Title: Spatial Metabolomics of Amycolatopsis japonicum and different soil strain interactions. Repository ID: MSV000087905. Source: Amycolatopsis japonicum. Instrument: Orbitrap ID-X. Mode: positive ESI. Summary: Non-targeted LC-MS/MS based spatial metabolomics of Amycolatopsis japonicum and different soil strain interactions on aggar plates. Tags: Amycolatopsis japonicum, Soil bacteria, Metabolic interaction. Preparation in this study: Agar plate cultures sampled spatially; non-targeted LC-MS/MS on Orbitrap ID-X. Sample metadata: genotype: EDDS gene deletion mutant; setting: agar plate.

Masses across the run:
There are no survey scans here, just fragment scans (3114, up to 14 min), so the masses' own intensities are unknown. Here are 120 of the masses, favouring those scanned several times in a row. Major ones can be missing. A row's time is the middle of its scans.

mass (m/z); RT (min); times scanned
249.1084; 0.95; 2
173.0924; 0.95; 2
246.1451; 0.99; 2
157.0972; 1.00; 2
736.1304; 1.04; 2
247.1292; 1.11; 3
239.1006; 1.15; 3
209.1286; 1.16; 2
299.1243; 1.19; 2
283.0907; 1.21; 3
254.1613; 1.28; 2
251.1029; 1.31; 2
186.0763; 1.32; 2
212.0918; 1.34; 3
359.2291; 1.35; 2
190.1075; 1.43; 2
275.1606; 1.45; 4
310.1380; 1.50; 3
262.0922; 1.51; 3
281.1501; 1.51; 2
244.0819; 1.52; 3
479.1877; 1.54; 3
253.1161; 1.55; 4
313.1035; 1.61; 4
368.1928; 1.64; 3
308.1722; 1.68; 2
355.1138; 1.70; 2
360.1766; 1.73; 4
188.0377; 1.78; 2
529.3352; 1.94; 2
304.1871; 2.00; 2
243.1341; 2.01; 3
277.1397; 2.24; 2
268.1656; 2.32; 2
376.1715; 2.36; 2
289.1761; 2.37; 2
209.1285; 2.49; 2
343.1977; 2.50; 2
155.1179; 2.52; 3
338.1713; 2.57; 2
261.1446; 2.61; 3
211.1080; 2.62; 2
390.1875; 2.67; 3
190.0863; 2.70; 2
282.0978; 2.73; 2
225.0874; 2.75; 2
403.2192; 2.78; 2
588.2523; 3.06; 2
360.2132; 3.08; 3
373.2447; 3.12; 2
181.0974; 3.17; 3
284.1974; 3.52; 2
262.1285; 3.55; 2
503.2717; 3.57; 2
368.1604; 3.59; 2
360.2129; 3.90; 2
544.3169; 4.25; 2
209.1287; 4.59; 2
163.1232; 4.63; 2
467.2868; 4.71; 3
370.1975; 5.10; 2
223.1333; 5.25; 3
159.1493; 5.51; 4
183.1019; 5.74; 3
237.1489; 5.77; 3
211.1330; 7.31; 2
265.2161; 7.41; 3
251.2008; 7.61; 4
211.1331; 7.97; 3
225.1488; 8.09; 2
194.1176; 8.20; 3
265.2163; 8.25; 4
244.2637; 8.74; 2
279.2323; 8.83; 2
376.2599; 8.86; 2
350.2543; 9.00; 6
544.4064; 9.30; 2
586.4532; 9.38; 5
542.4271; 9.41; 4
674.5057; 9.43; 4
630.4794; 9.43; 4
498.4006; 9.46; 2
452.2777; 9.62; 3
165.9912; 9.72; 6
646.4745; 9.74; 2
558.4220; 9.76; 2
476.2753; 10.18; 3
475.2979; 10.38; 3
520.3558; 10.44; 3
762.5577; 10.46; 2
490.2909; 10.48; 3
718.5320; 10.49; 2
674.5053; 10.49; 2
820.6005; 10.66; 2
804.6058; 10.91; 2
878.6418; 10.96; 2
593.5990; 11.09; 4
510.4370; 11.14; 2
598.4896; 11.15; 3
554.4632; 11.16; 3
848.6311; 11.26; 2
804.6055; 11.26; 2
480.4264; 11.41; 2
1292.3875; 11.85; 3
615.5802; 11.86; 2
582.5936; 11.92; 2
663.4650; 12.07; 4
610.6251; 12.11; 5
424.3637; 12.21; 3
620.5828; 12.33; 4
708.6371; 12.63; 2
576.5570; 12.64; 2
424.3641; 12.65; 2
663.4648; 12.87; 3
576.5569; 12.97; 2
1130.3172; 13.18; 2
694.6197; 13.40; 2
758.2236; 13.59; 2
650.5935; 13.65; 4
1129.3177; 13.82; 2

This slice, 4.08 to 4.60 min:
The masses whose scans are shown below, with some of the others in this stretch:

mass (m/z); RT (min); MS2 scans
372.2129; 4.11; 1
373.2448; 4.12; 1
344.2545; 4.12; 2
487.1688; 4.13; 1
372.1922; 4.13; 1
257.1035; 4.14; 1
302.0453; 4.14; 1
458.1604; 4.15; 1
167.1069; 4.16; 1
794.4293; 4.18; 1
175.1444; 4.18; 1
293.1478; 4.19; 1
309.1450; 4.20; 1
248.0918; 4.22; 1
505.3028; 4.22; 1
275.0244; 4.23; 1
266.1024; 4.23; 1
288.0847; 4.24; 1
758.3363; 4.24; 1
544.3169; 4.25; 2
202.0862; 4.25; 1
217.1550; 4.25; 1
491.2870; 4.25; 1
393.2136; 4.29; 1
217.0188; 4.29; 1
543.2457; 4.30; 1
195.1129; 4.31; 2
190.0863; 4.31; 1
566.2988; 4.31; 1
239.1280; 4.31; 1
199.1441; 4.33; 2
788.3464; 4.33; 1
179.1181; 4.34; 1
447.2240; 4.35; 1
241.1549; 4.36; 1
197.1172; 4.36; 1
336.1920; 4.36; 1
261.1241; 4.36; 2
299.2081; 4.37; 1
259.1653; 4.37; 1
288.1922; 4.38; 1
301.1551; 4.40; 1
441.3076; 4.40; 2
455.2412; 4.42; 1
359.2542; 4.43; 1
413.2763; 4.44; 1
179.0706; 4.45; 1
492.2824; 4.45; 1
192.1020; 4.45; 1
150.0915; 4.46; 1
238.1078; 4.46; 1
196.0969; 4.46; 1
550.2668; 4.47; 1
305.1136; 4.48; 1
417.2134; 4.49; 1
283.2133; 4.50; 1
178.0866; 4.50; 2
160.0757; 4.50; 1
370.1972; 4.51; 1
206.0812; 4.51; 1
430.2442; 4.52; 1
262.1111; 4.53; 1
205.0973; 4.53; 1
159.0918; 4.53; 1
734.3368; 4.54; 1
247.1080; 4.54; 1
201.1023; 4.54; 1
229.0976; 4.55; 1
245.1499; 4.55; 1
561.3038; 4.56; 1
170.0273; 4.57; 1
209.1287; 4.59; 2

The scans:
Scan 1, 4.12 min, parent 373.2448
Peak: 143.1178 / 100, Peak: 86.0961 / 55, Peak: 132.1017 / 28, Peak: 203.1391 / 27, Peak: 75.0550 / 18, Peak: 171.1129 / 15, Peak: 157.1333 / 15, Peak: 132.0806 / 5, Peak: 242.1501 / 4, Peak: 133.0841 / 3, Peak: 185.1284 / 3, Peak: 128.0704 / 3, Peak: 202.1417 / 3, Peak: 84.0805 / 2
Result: Ion C17H33N4O5+, likely [M+H]+ of C17H32N4O5; structure open.
Annotated peaks: 242.1501 C11H20N3O3+; 203.1391 C9H19N2O3+; 171.1129 C8H15N2O2+; 157.1333 C8H17N2O+; 143.1178 C7H15N2O+; 132.1017 C6H14NO2+; 132.0806 C9H10N+; 86.0961 C5H12N+; 75.0550 C2H7N2O+

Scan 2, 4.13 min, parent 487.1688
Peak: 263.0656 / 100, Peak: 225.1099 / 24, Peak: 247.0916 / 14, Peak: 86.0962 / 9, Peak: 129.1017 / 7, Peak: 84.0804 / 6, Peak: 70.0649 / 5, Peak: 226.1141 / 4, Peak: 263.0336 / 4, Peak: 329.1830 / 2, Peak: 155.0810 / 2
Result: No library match. Formula candidates: C22H28N2NaO9+ 0.28; C20H23N8O7+ 0.12. Small ions: 129.1017 C6H13N2O+, 86.0962 C5H12N+, 84.0804 C5H10N+.

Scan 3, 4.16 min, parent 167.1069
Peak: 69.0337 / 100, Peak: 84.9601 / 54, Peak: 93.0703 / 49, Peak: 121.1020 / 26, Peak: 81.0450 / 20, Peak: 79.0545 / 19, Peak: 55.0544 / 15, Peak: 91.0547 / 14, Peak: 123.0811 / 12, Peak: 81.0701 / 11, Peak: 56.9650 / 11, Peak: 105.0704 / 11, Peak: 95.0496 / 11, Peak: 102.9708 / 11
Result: Ion formula C10H15O2+; adduct and structure open.
Annotated peaks: 123.0811 C8H11O+; 121.1020 C9H13+; 105.0704 C8H9+; 95.0496 C6H7O+; 93.0703 C7H9+; 91.0547 C7H7+; 81.0701 C6H9+; 79.0545 C6H7+; 69.0337 C4H5O+; 55.0544 C4H7+

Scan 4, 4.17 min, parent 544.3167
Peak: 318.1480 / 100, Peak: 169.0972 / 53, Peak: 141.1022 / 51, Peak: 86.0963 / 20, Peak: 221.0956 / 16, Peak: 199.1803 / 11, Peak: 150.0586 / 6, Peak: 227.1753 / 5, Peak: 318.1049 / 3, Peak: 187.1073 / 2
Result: Ion C25H46N5O6S+, likely [M+H]+ of C25H45N5O6S; structure open.
Annotated peaks: 318.1480 C13H24N3O4S+; 227.1753 C12H23N2O2+; 199.1803 C11H23N2O+; 169.0972 C8H13N2O2+; 150.0586 C5H12NO2S+; 141.1022 C7H13N2O+; 86.0963 C5H12N+

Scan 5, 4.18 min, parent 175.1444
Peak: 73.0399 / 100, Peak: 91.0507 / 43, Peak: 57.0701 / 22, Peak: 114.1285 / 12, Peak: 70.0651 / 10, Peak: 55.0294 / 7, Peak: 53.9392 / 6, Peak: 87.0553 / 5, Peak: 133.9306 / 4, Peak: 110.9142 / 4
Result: Ion C8H19N2O2+, likely [M+H]+ of C8H18N2O2; structure open.
Annotated peaks: 114.1285 C7H16N+; 91.0507 C2H7N2O2+; 87.0553 C3H7N2O+; 73.0399 C2H5N2O+; 70.0651 C4H8N+; 57.0701 C4H9+; 55.0294 C2H3N2+

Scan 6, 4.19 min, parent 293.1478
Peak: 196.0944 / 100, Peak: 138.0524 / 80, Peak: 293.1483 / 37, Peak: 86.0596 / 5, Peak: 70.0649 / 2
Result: Ion C13H22N2NaO4+, likely [M+Na]+ of C13H22N2O4; structure open.
Annotated peaks: 293.1483 C13H22N2NaO4+ precursor; 196.0944 C8H15NNaO3+; 138.0524 C5H9NNaO2+; 86.0596 C4H8NO+

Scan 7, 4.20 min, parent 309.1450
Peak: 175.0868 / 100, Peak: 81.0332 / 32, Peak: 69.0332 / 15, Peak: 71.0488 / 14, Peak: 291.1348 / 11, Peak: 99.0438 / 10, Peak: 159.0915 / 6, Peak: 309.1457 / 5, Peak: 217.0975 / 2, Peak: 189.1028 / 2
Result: Ion C15H21N2O5+, likely [M+H]+ of C15H20N2O5; structure open.
Annotated peaks: 309.1457 C15H21N2O5+ precursor; 291.1348 C15H19N2O4+; 175.0868 C10H11N2O+; 159.0915 C10H11N2+; 99.0438 C5H7O2+; 81.0332 C5H5O+; 71.0488 C4H7O+; 69.0332 C4H5O+
Possible structures for C15H20N2O5 [M+H]+ (probability): Cc1cc2ncc(=O)n(CC(O)C(O)C(O)CO)c2cc1C, p=44%; something else, p=56%

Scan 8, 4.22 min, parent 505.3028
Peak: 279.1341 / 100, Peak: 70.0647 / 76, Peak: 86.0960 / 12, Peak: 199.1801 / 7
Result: Ion C26H41N4O6+, likely [M+H]+ of C26H40N4O6; structure open. Class: Polypeptides.
Annotated peaks: 279.1341 C14H19N2O4+; 199.1801 C11H23N2O+; 86.0960 C5H12N+; 70.0647 C4H8N+

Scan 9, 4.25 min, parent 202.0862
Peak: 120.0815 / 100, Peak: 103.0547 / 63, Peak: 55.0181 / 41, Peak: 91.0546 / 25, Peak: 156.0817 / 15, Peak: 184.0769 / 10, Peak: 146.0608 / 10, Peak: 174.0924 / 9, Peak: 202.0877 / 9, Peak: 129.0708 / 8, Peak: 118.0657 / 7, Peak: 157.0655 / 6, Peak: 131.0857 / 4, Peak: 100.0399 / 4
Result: Ion formula C12H12NO2+; adduct and structure open. May be an in-source fragment.
Annotated peaks: 202.0877 C12H12NO2+ precursor; 157.0655 C11H9O+; 146.0608 C9H8NO+; 131.0857 C10H11+; 120.0815 C8H10N+; 118.0657 C8H8N+; 103.0547 C8H7+; 91.0546 C7H7+; 55.0181 C3H3O+

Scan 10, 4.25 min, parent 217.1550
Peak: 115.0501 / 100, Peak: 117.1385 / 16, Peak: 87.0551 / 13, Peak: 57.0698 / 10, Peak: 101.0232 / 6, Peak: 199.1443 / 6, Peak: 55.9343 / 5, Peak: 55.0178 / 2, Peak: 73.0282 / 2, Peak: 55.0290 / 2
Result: Ion C10H21N2O3+, likely [M+H]+ of C10H20N2O3; structure open.
Annotated peaks: 199.1443 C10H19N2O2+; 117.1385 C6H17N2+; 115.0501 C4H7N2O2+; 101.0232 C4H5O3+; 87.0551 C3H7N2O+; 57.0698 C4H9+

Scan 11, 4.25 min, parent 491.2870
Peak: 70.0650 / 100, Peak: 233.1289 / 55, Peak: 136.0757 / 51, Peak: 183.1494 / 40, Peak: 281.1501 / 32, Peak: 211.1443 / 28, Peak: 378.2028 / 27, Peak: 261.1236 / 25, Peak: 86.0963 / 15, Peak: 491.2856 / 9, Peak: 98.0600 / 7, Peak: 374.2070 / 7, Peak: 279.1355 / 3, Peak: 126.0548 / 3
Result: Ion C25H39N4O6+, likely [M+H]+ of C25H38N4O6; structure open.
Annotated peaks: 491.2856 C25H39N4O6+ precursor; 378.2028 C19H28N3O5+; 374.2070 C20H28N3O4+; 281.1501 C14H21N2O4+; 261.1236 C14H17N2O3+; 233.1289 C13H17N2O2+; 211.1443 C11H19N2O2+; 183.1494 C10H19N2O+; 136.0757 C8H10NO+; 98.0600 C5H8NO+; 86.0963 C5H12N+; 70.0650 C4H8N+
Possible structures for C25H38N4O6 [M+H]+ (probability): CCC(C)C(N)C(=O)N1CCCC1C(=O)NC(Cc1ccc(O)cc1)C(=O)NC(C(=O)O)C(C)C (in silico), p=22%; something else, p=78%

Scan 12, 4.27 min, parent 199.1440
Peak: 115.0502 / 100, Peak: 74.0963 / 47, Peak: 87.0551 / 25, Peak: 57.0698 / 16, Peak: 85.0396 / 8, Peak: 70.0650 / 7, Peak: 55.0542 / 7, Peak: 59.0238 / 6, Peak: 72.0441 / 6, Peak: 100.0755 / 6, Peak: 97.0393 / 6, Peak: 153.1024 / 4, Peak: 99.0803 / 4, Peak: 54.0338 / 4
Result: Ion formula C10H19N2O2+; adduct and structure open. This ion alone may not settle the call.
Annotated peaks: 153.1024 C8H13N2O+; 115.0502 C4H7N2O2+; 100.0755 C5H10NO+; 99.0803 C6H11O+; 97.0393 C4H5N2O+; 87.0551 C3H7N2O+; 85.0396 C3H5N2O+; 74.0963 C4H12N+; 72.0441 C3H6NO+; 70.0650 C4H8N+; 57.0698 C4H9+; 55.0542 C4H7+

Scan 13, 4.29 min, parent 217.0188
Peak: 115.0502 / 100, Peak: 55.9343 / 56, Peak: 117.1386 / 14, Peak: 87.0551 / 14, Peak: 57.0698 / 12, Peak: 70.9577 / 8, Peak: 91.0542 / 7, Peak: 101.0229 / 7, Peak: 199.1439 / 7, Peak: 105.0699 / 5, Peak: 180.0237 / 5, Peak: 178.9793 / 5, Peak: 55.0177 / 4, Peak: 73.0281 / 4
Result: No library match. Formula: undetermined.

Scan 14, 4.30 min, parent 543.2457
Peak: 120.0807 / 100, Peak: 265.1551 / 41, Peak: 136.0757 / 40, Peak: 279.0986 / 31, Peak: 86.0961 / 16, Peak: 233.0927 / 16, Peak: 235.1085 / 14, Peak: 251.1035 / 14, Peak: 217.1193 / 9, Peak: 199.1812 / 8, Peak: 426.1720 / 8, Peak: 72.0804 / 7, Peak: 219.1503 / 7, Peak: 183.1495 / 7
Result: Ion C27H35N4O8+, likely [M+H]+ of C27H34N4O8; structure open.
Annotated peaks: 265.1551 C14H21N2O3+; 251.1035 C12H15N2O4+; 235.1085 C12H15N2O3+; 233.0927 C12H13N2O3+; 199.1812 C11H23N2O+; 183.1495 C10H19N2O+; 136.0757 C8H10NO+; 120.0807 C8H10N+; 86.0961 C5H12N+; 72.0804 C4H10N+
Possible structures for C27H34N4O8 [M+H]+ (probability): CC(C)C(NC(=O)C(Cc1ccccc1)NC(=O)C(CC(=O)O)NC(=O)C(N)Cc1ccc(O)cc1)C(=O)O (in silico), p=5%; CC(C)C(NC(=O)C(Cc1ccccc1)NC(=O)C(Cc1ccc(O)cc1)NC(=O)C(N)CC(=O)O)C(=O)O (in silico), p=5%; something else, p=90%

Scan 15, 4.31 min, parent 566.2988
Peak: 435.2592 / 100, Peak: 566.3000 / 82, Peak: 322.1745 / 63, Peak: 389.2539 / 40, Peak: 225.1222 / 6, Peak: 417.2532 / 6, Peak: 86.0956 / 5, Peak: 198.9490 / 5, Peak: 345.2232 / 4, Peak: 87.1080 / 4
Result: Appears at about the same time as scan 4, and the two masses fit one molecule, C25H45N5O6S, as [M+H]+ there and [M+Na]+ here. So this ion is probably C25H45N5NaO6S+.
Annotated peaks: 566.3000 C25H45N5NaO6S+ precursor; 435.2592 C22H35N4O5+; 389.2539 C21H33N4O3+; 86.0956 C5H12N+

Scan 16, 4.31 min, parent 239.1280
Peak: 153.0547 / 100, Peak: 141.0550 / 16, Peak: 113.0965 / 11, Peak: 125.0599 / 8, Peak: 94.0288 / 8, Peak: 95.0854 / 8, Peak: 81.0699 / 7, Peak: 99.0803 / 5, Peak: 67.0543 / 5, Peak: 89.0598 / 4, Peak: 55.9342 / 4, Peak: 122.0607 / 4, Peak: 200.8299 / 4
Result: Ion C13H19O4+, likely [M+H]+ of C13H18O4; structure open.
Annotated peaks: 153.0547 C8H9O3+; 141.0550 C7H9O3+; 125.0599 C7H9O2+; 113.0965 C7H13O+; 99.0803 C6H11O+; 95.0854 C7H11+; 89.0598 C4H9O2+; 81.0699 C6H9+; 67.0543 C5H7+

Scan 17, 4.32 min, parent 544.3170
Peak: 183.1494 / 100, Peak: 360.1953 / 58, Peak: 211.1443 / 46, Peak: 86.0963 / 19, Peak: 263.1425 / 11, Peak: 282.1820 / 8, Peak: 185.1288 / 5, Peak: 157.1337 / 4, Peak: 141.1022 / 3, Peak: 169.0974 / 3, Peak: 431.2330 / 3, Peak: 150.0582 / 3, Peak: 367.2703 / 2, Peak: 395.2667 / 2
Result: Ion C25H46N5O6S+, likely [M+H]+ of C25H45N5O6S; structure open. Class: Polypeptides.
Annotated peaks: 360.1953 C16H30N3O4S+; 282.1820 C14H24N3O3+; 211.1443 C11H19N2O2+; 185.1288 C9H17N2O2+; 183.1494 C10H19N2O+; 157.1337 C8H17N2O+; 86.0963 C5H12N+
Possible structures for C25H45N5O6S [M+H]+ (probability): CCC(C)C(N)C(=O)NC(C)C(=O)N1CCCC1C(=O)NC(C(=O)NC(CCSC)C(=O)O)C(C)CC (in silico), p=5%; CCC(C)C(N)C(=O)NC(C)C(=O)N1CCCC1C(=O)NC(CC(C)C)C(=O)NC(CCSC)C(=O)O (in silico), p=4%; CSCCC(NC(=O)C(CC(C)C)NC(=O)C1CCCN1C(=O)C(C)NC(=O)C(N)CC(C)C)C(=O)O (in silico), p=3%; something else, p=88%

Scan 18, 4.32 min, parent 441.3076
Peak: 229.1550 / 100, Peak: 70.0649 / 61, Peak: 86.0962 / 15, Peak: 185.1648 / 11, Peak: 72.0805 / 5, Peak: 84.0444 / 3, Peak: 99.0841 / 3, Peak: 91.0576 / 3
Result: Ion C22H41N4O5+, likely [M+H]+ of C22H40N4O5; structure open.
Annotated peaks: 229.1550 C11H21N2O3+; 185.1648 C10H21N2O+; 86.0962 C5H12N+; 72.0805 C4H10N+; 70.0649 C4H8N+
Possible structures for C22H40N4O5 [M+H]+ (probability): CCC(C)C(N)C(=O)NC(C(=O)N1CCCC1C(=O)NC(C(=O)O)C(C)CC)C(C)C (in silico), p=13%; something else, p=87%

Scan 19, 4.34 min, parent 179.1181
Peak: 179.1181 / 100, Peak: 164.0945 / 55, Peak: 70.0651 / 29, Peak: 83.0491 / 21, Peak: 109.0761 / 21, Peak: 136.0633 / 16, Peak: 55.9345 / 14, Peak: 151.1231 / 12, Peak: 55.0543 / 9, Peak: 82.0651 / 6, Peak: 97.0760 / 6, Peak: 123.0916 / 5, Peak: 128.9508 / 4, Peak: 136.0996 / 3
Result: Ion formula C10H15N2O+; adduct and structure open.
Annotated peaks: 179.1181 C10H15N2O+ precursor; 164.0945 C9H12N2O+•; 151.1231 C9H15N2+; 136.0633 C7H8N2O+•; 123.0916 C7H11N2+; 109.0761 C6H9N2+; 97.0760 C5H9N2+; 83.0491 C5H7O+; 82.0651 C5H8N+; 70.0651 C4H8N+; 55.0543 C4H7+

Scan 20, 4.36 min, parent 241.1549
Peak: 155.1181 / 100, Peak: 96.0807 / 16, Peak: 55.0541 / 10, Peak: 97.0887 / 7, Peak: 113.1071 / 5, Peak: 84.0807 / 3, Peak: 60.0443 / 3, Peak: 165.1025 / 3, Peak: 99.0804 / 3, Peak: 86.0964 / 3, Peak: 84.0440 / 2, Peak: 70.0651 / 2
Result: Ion formula probably C12H21N2O3+.
Annotated peaks: 155.1181 C8H15N2O+; 113.1071 C6H13N2+; 96.0807 C6H10N+; 55.0541 C4H7+

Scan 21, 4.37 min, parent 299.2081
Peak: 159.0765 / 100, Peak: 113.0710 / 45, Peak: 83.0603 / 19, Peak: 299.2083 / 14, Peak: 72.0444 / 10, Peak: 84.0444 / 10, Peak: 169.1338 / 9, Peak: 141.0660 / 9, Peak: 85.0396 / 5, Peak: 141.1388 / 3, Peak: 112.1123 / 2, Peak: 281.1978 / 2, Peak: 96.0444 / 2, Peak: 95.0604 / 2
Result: Ion formula probably C14H27N4O3+.
Annotated peaks: 299.2083 C14H27N4O3+ precursor; 169.1338 C9H17N2O+; 159.0765 C6H11N2O3+; 141.0660 C6H9N2O2+; 113.0710 C5H9N2O+; 85.0396 C3H5N2O+; 84.0444 C4H6NO+; 83.0603 C4H7N2+; 72.0444 C3H6NO+

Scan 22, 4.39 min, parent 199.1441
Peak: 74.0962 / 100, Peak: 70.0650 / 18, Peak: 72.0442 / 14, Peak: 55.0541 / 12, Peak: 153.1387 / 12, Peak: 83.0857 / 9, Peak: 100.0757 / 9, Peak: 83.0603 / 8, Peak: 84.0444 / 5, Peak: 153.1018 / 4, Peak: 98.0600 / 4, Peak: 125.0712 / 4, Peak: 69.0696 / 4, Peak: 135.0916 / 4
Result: Ion formula C10H19N2O2+; adduct and structure open.
Annotated peaks: 153.1387 C9H17N2+; 153.1018 C8H13N2O+; 100.0757 C5H10NO+; 98.0600 C5H8NO+; 84.0444 C4H6NO+; 83.0857 C6H11+; 83.0603 C4H7N2+; 74.0962 C4H12N+; 72.0442 C3H6NO+; 70.0650 C4H8N+; 55.0541 C4H7+

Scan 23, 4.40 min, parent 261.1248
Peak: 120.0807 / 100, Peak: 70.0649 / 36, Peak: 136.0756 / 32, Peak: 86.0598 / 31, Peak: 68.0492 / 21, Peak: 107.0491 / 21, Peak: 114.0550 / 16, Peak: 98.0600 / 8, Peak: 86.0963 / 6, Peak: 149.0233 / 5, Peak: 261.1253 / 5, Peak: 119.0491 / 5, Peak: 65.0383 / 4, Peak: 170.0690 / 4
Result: Ion C14H17N2O3+, likely [M+H]+ of C14H16N2O3; structure open.
Annotated peaks: 261.1253 C14H17N2O3+ precursor; 149.0233 C8H5O3+; 136.0756 C8H10NO+; 120.0807 C8H10N+; 119.0491 C8H7O+; 114.0550 C5H8NO2+; 107.0491 C7H7O+; 98.0600 C5H8NO+; 86.0963 C5H12N+; 86.0598 C4H8NO+; 70.0649 C4H8N+; 68.0492 C4H6N+; 65.0383 C5H5+

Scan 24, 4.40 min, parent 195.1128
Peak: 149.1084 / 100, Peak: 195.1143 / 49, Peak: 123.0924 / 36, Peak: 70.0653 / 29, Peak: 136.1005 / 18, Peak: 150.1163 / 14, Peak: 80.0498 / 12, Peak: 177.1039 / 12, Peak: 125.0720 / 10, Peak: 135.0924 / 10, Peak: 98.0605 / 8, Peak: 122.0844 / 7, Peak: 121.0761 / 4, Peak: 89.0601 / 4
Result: Ion formula probably C10H15N2O2+. The call may need more than this one scan.

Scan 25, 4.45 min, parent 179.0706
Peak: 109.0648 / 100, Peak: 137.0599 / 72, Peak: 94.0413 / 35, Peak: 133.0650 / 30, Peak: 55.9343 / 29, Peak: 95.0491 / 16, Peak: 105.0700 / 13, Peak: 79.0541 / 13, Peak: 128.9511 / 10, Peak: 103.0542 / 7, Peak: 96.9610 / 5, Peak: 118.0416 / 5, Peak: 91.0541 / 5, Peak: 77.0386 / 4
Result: Ion formula C10H11O3+; adduct and structure open. May be an in-source fragment.
Annotated peaks: 137.0599 C8H9O2+; 133.0650 C9H9O+; 109.0648 C7H9O+; 105.0700 C8H9+; 103.0542 C8H7+; 95.0491 C6H7O+; 94.0413 C6H6O+•; 91.0541 C7H7+; 79.0541 C6H7+; 77.0386 C6H5+

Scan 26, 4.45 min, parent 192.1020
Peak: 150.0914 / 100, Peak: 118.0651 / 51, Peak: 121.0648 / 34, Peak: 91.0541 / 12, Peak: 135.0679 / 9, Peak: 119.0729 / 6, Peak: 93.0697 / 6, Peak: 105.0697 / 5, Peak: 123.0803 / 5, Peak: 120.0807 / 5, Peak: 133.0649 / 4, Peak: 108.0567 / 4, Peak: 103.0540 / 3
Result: Ion formula C11H14NO2+; adduct and structure open.
Annotated peaks: 150.0914 C9H12NO+; 133.0649 C9H9O+; 123.0803 C8H11O+; 121.0648 C8H9O+; 120.0807 C8H10N+; 118.0651 C8H8N+; 105.0697 C8H9+; 93.0697 C7H9+; 91.0541 C7H7+

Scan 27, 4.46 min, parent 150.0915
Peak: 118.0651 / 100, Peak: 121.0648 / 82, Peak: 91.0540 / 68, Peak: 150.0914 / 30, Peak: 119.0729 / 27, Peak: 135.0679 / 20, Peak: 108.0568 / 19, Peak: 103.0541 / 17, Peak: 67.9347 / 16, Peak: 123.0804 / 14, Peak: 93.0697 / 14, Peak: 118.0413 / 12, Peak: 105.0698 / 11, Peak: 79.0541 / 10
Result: Ion formula C9H12NO+; adduct and structure open. May be an in-source fragment.
Annotated peaks: 150.0914 C9H12NO+ precursor; 135.0679 C8H9NO+•; 123.0804 C8H11O+; 121.0648 C8H9O+; 119.0729 C8H9N+•; 118.0651 C8H8N+; 118.0413 C8H6O+•; 108.0568 C7H8O+•; 105.0698 C8H9+; 103.0541 C8H7+; 93.0697 C7H9+; 91.0540 C7H7+; 79.0541 C6H7+

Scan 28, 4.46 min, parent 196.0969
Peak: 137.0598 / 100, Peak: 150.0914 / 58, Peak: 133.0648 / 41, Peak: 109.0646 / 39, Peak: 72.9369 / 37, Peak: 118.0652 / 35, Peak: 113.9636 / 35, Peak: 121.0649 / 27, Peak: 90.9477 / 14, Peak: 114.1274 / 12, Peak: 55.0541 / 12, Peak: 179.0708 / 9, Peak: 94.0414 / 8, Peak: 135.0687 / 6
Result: Tentative: 2-amino-3-(4-methoxyphenyl)propanoic acid (C10H13NO3, [M+H]+), COc1ccc(CC(N)C(=O)O)cc1, or a close isomer.
Annotated peaks: 179.0708 C10H11O3+; 150.0914 C9H12NO+; 137.0598 C8H9O2+; 133.0648 C9H9O+; 121.0649 C8H9O+; 118.0652 C8H8N+; 109.0646 C7H9O+

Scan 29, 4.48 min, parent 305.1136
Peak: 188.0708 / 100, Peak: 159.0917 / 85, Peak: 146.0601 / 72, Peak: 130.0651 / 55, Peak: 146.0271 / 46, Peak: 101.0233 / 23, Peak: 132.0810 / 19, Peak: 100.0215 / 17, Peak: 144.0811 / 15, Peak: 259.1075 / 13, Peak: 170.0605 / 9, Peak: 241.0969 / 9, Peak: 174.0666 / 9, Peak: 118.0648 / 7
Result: Formula C15H16N2O5, ion [M+H]+. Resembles 2-(3-carboxypropanoylamino)-3-indol-3-ylpropanoic acid (O=C(O)CCC(=O)NC(Cc1c[nH]c2ccccc12)C(=O)O) but not peak for peak; possibly an isomer.
Annotated peaks: 259.1075 C14H15N2O3+; 241.0969 C14H13N2O2+; 188.0708 C11H10NO2+; 170.0605 C11H8NO+; 159.0917 C10H11N2+; 146.0601 C9H8NO+; 144.0811 C10H10N+; 132.0810 C9H10N+; 130.0651 C9H8N+; 118.0648 C8H8N+; 101.0233 C4H5O3+

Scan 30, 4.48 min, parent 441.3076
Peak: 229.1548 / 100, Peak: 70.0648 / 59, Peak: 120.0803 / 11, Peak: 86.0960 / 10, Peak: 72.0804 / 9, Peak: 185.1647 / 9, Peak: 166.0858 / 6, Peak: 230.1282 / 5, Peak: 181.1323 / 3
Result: Ion C22H41N4O5+, likely [M+H]+ of C22H40N4O5; structure open.
Annotated peaks: 230.1282 C13H16N3O+; 229.1548 C11H21N2O3+; 185.1647 C10H21N2O+; 166.0858 C9H12NO2+; 120.0803 C8H10N+; 86.0960 C5H12N+; 72.0804 C4H10N+; 70.0648 C4H8N+

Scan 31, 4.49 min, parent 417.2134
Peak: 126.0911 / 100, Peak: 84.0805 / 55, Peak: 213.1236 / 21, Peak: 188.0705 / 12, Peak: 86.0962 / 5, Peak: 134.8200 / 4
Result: Ion C21H29N4O5+, likely [M+H]+ of C21H28N4O5; structure open.
Annotated peaks: 213.1236 C10H17N2O3+; 188.0705 C11H10NO2+; 126.0911 C7H12NO+; 86.0962 C5H12N+; 84.0805 C5H10N+
Possible structures for C21H28N4O5 [M+H]+ (probability): CC(=O)NCCCCC(NC(C)=O)C(=O)NC(Cc1c[nH]c2ccccc12)C(=O)O (in silico), p=17%; something else, p=83%

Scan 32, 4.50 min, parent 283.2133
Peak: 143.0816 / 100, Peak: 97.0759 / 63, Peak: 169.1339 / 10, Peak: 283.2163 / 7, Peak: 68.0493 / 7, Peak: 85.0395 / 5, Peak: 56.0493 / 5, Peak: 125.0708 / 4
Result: Level 4: C14H26N4O2 | [M+H]+.
Annotated peaks: 169.1339 C9H17N2O+; 143.0816 C6H11N2O2+; 125.0708 C6H9N2O+; 97.0759 C5H9N2+; 85.0395 C3H5N2O+; 68.0493 C4H6N+; 56.0493 C3H6N+

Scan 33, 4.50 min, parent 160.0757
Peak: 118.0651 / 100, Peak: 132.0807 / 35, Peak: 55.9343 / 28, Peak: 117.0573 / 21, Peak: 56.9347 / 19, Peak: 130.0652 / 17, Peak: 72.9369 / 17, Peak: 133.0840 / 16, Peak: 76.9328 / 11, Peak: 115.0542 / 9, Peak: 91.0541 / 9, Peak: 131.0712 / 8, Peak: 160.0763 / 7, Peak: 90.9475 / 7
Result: Ion formula C10H10NO+; adduct and structure open. May be an in-source fragment.
Annotated peaks: 160.0763 C10H10NO+ precursor; 132.0807 C9H10N+; 130.0652 C9H8N+; 118.0651 C8H8N+; 117.0573 C8H7N+•; 115.0542 C9H7+; 91.0541 C7H7+

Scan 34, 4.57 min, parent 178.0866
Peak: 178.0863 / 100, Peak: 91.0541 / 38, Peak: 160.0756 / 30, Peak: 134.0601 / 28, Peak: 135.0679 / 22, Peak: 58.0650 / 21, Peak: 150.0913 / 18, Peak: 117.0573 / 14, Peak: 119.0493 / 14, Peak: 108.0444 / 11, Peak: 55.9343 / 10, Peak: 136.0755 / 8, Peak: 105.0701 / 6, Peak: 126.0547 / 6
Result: Ion formula C10H12NO2+; adduct and structure open.
Annotated peaks: 178.0863 C10H12NO2+ precursor; 160.0756 C10H10NO+; 150.0913 C9H12NO+; 136.0755 C8H10NO+; 135.0679 C8H9NO+•; 134.0601 C8H8NO+; 126.0547 C6H8NO2+; 119.0493 C8H7O+; 117.0573 C8H7N+•; 108.0444 C6H6NO+; 105.0701 C8H9+; 91.0541 C7H7+; 58.0650 C3H8N+

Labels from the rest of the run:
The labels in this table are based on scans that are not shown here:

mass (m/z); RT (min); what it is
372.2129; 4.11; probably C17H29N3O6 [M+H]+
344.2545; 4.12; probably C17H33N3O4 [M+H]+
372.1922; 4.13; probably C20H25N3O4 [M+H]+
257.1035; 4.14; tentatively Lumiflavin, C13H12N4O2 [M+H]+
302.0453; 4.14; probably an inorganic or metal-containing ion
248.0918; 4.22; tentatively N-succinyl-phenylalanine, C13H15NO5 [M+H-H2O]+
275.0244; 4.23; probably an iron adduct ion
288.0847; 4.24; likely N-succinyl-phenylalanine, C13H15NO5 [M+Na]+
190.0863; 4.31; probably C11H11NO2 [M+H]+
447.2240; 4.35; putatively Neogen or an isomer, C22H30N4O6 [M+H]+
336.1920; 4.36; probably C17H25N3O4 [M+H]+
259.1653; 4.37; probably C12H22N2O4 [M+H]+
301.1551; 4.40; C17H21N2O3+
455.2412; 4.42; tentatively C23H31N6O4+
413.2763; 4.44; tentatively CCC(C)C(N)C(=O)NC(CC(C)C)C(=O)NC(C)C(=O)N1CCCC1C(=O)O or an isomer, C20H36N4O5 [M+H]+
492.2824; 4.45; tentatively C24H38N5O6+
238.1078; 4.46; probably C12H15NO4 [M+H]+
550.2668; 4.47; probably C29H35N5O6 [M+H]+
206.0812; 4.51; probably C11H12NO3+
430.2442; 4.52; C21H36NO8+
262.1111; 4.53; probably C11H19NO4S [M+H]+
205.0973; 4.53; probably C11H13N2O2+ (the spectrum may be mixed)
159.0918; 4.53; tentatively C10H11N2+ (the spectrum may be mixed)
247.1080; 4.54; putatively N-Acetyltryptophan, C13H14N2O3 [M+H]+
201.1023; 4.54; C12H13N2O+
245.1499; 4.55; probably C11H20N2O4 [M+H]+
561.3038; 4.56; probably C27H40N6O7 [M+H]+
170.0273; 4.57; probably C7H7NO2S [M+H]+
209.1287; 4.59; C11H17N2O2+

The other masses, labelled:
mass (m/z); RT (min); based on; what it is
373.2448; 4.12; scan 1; probably C17H32N4O5 [M+H]+
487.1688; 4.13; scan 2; not assigned
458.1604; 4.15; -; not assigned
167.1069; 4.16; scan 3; C10H15O2+
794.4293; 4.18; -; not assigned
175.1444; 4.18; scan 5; probably C8H18N2O2 [M+H]+
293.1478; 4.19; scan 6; probably C13H22N2O4 [M+Na]+
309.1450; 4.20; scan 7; probably C15H20N2O5 [M+H]+
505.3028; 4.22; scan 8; probably C26H40N4O6 [M+H]+
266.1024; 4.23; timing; probably [M+H]+ of the molecule that gives 288.0847 (likely N-succinyl-phenylalanine)
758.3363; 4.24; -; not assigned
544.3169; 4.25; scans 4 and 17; probably C25H45N5O6S [M+H]+
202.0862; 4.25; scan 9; C12H12NO2+
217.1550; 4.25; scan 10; probably C10H20N2O3 [M+H]+
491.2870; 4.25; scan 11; probably C25H38N4O6 [M+H]+
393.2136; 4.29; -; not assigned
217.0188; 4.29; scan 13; not assigned
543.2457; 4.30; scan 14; probably C27H34N4O8 [M+H]+
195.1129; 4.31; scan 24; tentatively C10H15N2O2+
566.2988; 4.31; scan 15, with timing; probably [M+Na]+ of the molecule that gives 544.3169 (C25H45N5O6S)
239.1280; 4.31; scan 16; probably C13H18O4 [M+H]+
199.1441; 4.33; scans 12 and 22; probably C10H19N2O2+
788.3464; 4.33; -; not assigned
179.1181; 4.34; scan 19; C10H15N2O+
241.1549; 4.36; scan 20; tentatively C12H21N2O3+
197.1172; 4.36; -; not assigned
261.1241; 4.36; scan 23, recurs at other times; probably C14H16N2O3 [M+H]+ (perhaps background, or a peak's tail)
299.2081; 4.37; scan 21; tentatively C14H27N4O3+
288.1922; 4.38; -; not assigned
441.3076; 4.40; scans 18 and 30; probably C22H40N4O5 [M+H]+
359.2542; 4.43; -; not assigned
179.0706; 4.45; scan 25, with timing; probably [M+H-NH3]+ of the molecule that gives 196.0969 (tentatively 2-amino-3-(4-methoxyphenyl)propanoic acid or an isomer)
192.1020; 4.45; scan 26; C11H14NO2+
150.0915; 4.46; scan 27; C9H12NO+
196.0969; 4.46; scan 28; tentatively 2-amino-3-(4-methoxyphenyl)propanoic acid or an isomer, C10H13NO3 [M+H]+
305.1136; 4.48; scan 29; tentatively 2-(3-carboxypropanoylamino)-3-indol-3-ylpropanoic acid or an isomer, C15H16N2O5 [M+H]+
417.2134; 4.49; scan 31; probably C21H28N4O5 [M+H]+
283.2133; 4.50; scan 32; probably C14H26N4O2 [M+H]+
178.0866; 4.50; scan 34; C10H12NO2+
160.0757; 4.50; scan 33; probably C10H10NO+
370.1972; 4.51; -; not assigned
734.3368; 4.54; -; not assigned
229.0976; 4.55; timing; probably [M+H-H2O]+ of the molecule that gives 247.1080 (putatively N-Acetyltryptophan)

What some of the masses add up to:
- At 4.24 min, 2 masses probably come from one molecule, likely N-succinyl-phenylalanine (C13H15NO5): 288.0847 [M+Na]+ and 266.1024 [M+H]+.
- At 4.25 min, 2 masses probably come from one molecule, C25H45N5O6S: 544.3169 [M+H]+ and 566.2988 [M+Na]+.
- At 4.46 min, 2 masses probably come from one molecule, tentatively 2-amino-3-(4-methoxyphenyl)propanoic acid or an isomer (C10H13NO3): 196.0969 [M+H]+ and 179.0706 [M+H-NH3]+.
- At 4.54 min, 2 masses probably come from one molecule, putatively N-Acetyltryptophan (C13H14N2O3): 247.1080 [M+H]+ and 229.0976 [M+H-H2O]+.